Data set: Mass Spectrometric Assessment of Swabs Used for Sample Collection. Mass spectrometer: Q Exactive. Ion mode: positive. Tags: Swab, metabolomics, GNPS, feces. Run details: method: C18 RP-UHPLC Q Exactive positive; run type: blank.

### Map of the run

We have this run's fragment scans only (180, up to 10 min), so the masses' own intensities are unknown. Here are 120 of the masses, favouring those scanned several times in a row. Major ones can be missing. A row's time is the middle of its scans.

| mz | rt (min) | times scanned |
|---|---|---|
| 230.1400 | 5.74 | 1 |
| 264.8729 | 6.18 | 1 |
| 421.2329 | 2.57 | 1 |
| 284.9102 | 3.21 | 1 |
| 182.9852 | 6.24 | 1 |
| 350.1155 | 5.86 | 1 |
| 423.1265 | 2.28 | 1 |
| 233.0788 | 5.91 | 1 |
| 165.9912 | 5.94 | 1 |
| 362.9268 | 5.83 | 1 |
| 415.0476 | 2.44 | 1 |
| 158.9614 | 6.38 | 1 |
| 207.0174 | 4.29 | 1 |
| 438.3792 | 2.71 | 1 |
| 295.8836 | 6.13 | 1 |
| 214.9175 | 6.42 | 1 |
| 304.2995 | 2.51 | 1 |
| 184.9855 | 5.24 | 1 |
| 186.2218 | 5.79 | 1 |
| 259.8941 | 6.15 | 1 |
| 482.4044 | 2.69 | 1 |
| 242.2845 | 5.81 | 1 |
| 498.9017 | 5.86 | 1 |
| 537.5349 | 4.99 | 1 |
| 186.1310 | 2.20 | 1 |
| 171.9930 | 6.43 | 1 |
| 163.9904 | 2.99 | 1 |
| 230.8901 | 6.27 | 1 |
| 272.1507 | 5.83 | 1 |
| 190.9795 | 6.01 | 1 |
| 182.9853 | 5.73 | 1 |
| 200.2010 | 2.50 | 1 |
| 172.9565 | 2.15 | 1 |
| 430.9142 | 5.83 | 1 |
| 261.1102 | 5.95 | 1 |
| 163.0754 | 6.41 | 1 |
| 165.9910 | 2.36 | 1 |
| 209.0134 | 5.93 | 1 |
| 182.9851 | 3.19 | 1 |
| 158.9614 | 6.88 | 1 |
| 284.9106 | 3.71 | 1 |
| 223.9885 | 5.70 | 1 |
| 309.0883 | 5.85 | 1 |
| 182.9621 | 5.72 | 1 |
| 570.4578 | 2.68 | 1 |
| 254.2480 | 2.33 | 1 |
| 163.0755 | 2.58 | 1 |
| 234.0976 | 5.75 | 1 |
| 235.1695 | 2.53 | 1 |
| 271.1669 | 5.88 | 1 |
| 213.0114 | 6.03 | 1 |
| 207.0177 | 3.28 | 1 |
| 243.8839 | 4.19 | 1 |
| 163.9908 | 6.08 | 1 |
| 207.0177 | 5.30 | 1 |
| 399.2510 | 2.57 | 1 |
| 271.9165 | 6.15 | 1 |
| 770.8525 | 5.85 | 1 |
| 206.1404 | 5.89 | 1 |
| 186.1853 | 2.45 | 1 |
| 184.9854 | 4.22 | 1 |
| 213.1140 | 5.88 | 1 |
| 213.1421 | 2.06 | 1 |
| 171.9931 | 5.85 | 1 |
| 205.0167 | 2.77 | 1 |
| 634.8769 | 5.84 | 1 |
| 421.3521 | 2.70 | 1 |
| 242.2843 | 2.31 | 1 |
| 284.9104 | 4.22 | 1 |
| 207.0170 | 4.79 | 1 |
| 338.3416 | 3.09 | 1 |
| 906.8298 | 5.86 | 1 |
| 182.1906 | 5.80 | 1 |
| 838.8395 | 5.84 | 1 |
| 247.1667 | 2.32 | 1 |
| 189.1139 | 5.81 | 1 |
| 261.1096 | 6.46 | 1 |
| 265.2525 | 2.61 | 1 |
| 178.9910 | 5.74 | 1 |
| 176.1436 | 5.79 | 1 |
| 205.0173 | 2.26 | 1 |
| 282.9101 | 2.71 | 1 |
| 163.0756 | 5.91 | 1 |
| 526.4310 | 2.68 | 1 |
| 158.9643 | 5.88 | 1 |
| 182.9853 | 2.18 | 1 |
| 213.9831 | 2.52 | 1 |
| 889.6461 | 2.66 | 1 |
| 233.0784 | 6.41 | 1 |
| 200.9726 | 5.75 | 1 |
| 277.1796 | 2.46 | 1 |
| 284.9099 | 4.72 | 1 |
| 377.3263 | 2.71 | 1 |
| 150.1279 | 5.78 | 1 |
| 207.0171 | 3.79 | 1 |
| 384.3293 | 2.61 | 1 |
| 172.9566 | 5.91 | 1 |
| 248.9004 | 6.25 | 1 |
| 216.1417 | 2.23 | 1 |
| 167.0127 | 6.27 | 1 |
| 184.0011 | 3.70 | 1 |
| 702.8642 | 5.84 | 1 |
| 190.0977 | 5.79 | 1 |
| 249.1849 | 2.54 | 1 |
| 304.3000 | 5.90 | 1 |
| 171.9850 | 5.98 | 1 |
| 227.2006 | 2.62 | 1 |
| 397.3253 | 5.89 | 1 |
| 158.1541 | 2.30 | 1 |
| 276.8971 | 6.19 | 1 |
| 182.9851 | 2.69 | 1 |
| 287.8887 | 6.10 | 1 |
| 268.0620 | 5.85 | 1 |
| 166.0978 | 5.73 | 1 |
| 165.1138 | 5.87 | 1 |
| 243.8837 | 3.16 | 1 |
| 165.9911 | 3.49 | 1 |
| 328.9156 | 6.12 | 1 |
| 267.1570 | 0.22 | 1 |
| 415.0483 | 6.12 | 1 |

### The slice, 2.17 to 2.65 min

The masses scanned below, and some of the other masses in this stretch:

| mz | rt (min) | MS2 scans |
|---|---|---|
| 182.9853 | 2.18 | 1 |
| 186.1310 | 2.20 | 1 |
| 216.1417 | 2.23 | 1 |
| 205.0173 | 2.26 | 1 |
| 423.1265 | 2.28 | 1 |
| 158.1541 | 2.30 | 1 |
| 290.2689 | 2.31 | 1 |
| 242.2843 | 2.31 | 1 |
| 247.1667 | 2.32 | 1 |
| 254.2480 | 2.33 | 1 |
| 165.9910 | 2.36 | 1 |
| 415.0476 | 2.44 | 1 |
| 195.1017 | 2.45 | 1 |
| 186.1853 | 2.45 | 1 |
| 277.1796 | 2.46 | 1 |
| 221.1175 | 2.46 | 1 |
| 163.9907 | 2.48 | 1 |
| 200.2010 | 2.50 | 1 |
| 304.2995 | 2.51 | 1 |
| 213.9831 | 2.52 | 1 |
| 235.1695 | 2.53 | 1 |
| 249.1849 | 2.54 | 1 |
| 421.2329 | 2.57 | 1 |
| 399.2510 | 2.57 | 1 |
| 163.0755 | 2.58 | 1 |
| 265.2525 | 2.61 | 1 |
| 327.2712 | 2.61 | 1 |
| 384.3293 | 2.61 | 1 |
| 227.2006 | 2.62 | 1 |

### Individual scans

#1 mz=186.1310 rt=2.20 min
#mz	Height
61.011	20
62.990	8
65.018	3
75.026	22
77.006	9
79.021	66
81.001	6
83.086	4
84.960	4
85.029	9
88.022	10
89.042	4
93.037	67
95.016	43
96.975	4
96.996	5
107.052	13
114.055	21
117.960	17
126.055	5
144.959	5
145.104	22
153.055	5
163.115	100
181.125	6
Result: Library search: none. No confident formula.

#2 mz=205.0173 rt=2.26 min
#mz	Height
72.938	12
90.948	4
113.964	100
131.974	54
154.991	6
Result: Reads as inorganic or metal-containing ion. (p = 0.80)

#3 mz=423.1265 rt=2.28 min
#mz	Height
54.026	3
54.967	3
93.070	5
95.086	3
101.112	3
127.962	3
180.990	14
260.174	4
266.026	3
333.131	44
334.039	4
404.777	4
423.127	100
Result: Tentative composition C18H24NaO10+. (p = 0.86).
Assigned peaks: 423.127 C18H24NaO10+ precursor; 333.131 C16H22NaO6+ (loss of C2H2O4); 95.086 C7H11+; 93.070 C7H9+

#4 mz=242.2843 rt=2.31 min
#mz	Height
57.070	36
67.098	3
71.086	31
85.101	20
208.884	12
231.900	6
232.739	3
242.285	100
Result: The ion is C16H36N+. (p = 1.00). Class: Organonitrogen compounds.
Assigned peaks: 242.285 C16H36N+ precursor; 85.101 C6H13+ (loss of C10H23N); 71.086 C5H11+ (loss of C11H25N); 57.070 C4H9+ (loss of C12H27N)

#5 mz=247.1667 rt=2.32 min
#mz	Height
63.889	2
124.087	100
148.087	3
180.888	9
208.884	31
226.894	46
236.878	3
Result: Tentative composition C12H19N6+. Another ion of the same compound would help confirm this. (p = 0.60).
Assigned peaks: 124.087 C6H10N3+ (loss of C6H9N3)

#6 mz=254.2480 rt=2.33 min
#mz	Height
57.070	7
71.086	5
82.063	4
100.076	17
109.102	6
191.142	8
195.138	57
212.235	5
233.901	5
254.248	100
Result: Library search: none. No confident formula.

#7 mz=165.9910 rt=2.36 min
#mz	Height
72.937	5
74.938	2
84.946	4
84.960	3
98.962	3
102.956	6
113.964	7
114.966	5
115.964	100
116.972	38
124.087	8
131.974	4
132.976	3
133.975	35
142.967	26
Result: Reads as inorganic or metal-containing ion. (p = 0.80)

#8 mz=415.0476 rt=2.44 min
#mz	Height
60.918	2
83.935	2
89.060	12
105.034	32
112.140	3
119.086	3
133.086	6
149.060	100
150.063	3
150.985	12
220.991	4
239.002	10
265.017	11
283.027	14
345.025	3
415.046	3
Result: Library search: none. Candidate ion formulas, none certain: C20H15O8S+, score 0.49.

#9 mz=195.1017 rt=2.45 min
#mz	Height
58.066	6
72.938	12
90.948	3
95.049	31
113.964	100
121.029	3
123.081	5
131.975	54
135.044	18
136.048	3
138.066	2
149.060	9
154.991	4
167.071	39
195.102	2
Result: Tentative composition C11H15O3+. Much of the strong signal is not assigned to this ion.

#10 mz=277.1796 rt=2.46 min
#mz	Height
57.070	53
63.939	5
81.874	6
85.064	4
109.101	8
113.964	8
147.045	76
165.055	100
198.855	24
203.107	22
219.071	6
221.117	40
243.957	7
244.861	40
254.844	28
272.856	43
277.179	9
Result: Tentatively 3,5-Di-tert-butyl-4-hydroxycinnamic acid, (E)-, CC(C)(C)c1cc(C=CC(=O)O)cc(C(C)(C)C)c1O or a related isomer (C17H24O3, [M+H]+). (p = 0.52). Class: Cinnamic acids and derivatives.
Assigned peaks: 277.179 C17H25O3+ precursor; 221.117 C13H17O3+ (loss of C4H8); 203.107 C13H15O2+ (loss of C4H10O); 165.055 C9H9O3+ (loss of C8H16); 147.045 C9H7O2+ (loss of C8H18O); 109.101 C8H13+ (loss of C9H12O3); 57.070 C4H9+
Possible structures for C17H24O3 [M+H]+ (probability): 3,5-Di-tert-butyl-4-hydroxycinnamic acid, (E)-, CC(C)(C)c1cc(C=CC(=O)O)cc(C(C)(C)C)c1O 39%; 6,8-ditert-butyl-2-hydroxy-2,3-dihydrochromen-4-one, CC(C)(C)c1cc2c(c(C(C)(C)C)c1)OC(O)CC2=O 4%; other 57%

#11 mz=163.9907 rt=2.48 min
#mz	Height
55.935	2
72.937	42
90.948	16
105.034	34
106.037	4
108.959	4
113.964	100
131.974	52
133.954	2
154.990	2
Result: Reads as inorganic or metal-containing ion. (p = 0.80)

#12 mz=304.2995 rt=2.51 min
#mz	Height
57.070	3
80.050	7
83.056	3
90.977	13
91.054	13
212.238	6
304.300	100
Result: The ion is C21H38N+. (p = 0.91).
Assigned peaks: 304.300 C21H38N+ precursor; 212.238 C14H30N+ (loss of C7H8); 91.054 C7H7+; 80.050 C5H6N+; 57.070 C4H9+

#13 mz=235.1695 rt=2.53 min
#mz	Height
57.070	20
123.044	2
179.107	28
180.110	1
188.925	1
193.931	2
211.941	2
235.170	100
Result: Likely 3,5-Ditert-butyl-4-hydroxybenzaldehyde, CC(C)(C)c1cc(C=O)cc(C(C)(C)C)c1O (C15H22O2, [M+H]+). (p = 0.88).
Assigned peaks: 235.170 C15H23O2+ precursor; 179.107 C11H15O2+ (*c1cc(C=O)cc(C(C)(C)C)c1O); 123.044 C7H7O2+ (loss of C8H16); 57.070 C4H9+ (*C(C)(C)C)
Possible structures for C15H22O2 [M+H]+ (probability): 3,5-Ditert-butyl-4-hydroxybenzaldehyde, CC(C)(C)c1cc(C=O)cc(C(C)(C)C)c1O 88%; 3,5-Di-tert-butylsalicylaldehyde, CC(C)(C)c1cc(C=O)c(O)c(C(C)(C)C)c1 6%; other 6%

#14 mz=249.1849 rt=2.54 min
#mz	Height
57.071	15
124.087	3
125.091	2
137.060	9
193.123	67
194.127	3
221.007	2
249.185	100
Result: Likely 3',5'-Bis(tert-butyl)-4'-hydroxyacetophenone, CC(=O)c1cc(C(C)(C)C)c(O)c(C(C)(C)C)c1 (C16H24O2, [M+H]+). (p = 0.71).
Assigned peaks: 249.185 C16H25O2+ precursor; 193.123 C12H17O2+ (*c1cc(C(C)=O)cc(C(C)(C)C)c1O); 137.060 C8H9O2+ (loss of C8H16); 57.071 C4H9+ (*C(C)(C)C)
Possible structures for C16H24O2 [M+H]+ (probability): 3',5'-Bis(tert-butyl)-4'-hydroxyacetophenone, CC(=O)c1cc(C(C)(C)C)c(O)c(C(C)(C)C)c1 71%; methyl 3,5-ditert-butylbenzoate, COC(=O)c1cc(C(C)(C)C)cc(C(C)(C)C)c1 6%; 3,5-ditert-butyl-2-methoxybenzaldehyde, COc1c(C=O)cc(C(C)(C)C)cc1C(C)(C)C 4%; other 19%

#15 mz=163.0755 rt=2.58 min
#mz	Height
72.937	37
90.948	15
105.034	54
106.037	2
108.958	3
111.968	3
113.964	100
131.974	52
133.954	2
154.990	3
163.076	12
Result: The ion is C10H11O2+. Much of the strong signal is not assigned to this ion.

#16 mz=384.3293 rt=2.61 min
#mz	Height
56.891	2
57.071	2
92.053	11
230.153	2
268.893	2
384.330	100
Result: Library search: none. Candidate ion formulas, none certain: C23H46NOS+, score 0.28.

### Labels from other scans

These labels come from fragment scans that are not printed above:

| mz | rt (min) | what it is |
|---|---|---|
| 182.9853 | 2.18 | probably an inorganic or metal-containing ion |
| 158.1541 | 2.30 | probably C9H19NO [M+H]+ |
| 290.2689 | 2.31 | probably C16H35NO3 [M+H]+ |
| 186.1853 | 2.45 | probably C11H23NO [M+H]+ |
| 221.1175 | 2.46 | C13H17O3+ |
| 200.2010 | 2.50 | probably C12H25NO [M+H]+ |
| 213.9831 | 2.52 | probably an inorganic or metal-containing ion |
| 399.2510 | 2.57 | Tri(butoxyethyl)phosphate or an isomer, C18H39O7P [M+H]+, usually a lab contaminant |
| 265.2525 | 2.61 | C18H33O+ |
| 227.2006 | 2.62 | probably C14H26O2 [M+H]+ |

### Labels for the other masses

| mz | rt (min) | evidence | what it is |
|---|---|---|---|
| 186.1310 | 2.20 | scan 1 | unknown |
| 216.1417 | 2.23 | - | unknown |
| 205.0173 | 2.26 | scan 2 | probably an inorganic or metal-containing ion |
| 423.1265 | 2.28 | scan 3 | tentatively C18H24NaO10+ |
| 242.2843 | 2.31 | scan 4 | C16H36N+ |
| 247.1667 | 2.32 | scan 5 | tentatively C12H19N6+ |
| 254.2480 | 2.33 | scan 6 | unknown |
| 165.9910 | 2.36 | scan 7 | probably an inorganic or metal-containing ion |
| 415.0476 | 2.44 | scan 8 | unknown |
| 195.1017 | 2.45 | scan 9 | tentatively C11H15O3+ (the spectrum may be mixed) |
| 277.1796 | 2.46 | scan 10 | tentatively 3,5-Di-tert-butyl-4-hydroxycinnamic acid, (E)- or an isomer, C17H24O3 [M+H]+, usually a lab contaminant |
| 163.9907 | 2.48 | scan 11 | probably an inorganic or metal-containing ion |
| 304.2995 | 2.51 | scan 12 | C21H38N+ |
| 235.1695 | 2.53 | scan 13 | likely 3,5-Ditert-butyl-4-hydroxybenzaldehyde, C15H22O2 [M+H]+, usually a lab contaminant |
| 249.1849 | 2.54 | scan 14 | likely 3',5'-Bis(tert-butyl)-4'-hydroxyacetophenone, C16H24O2 [M+H]+, usually a lab contaminant |
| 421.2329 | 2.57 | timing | probably [M+Na]+ of the molecule that gives 399.2510 (Tri(butoxyethyl)phosphate or an isomer), usually a lab contaminant |
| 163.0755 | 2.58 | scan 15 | probably C10H11O2+ (the spectrum may be mixed) |
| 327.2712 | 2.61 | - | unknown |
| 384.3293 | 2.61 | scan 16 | unknown |

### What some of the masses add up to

- At 2.57 min, 2 masses probably come from one molecule, Tri(butoxyethyl)phosphate or an isomer (C18H39O7P), usually a lab contaminant: 399.2510 [M+H]+ and 421.2329 [M+Na]+.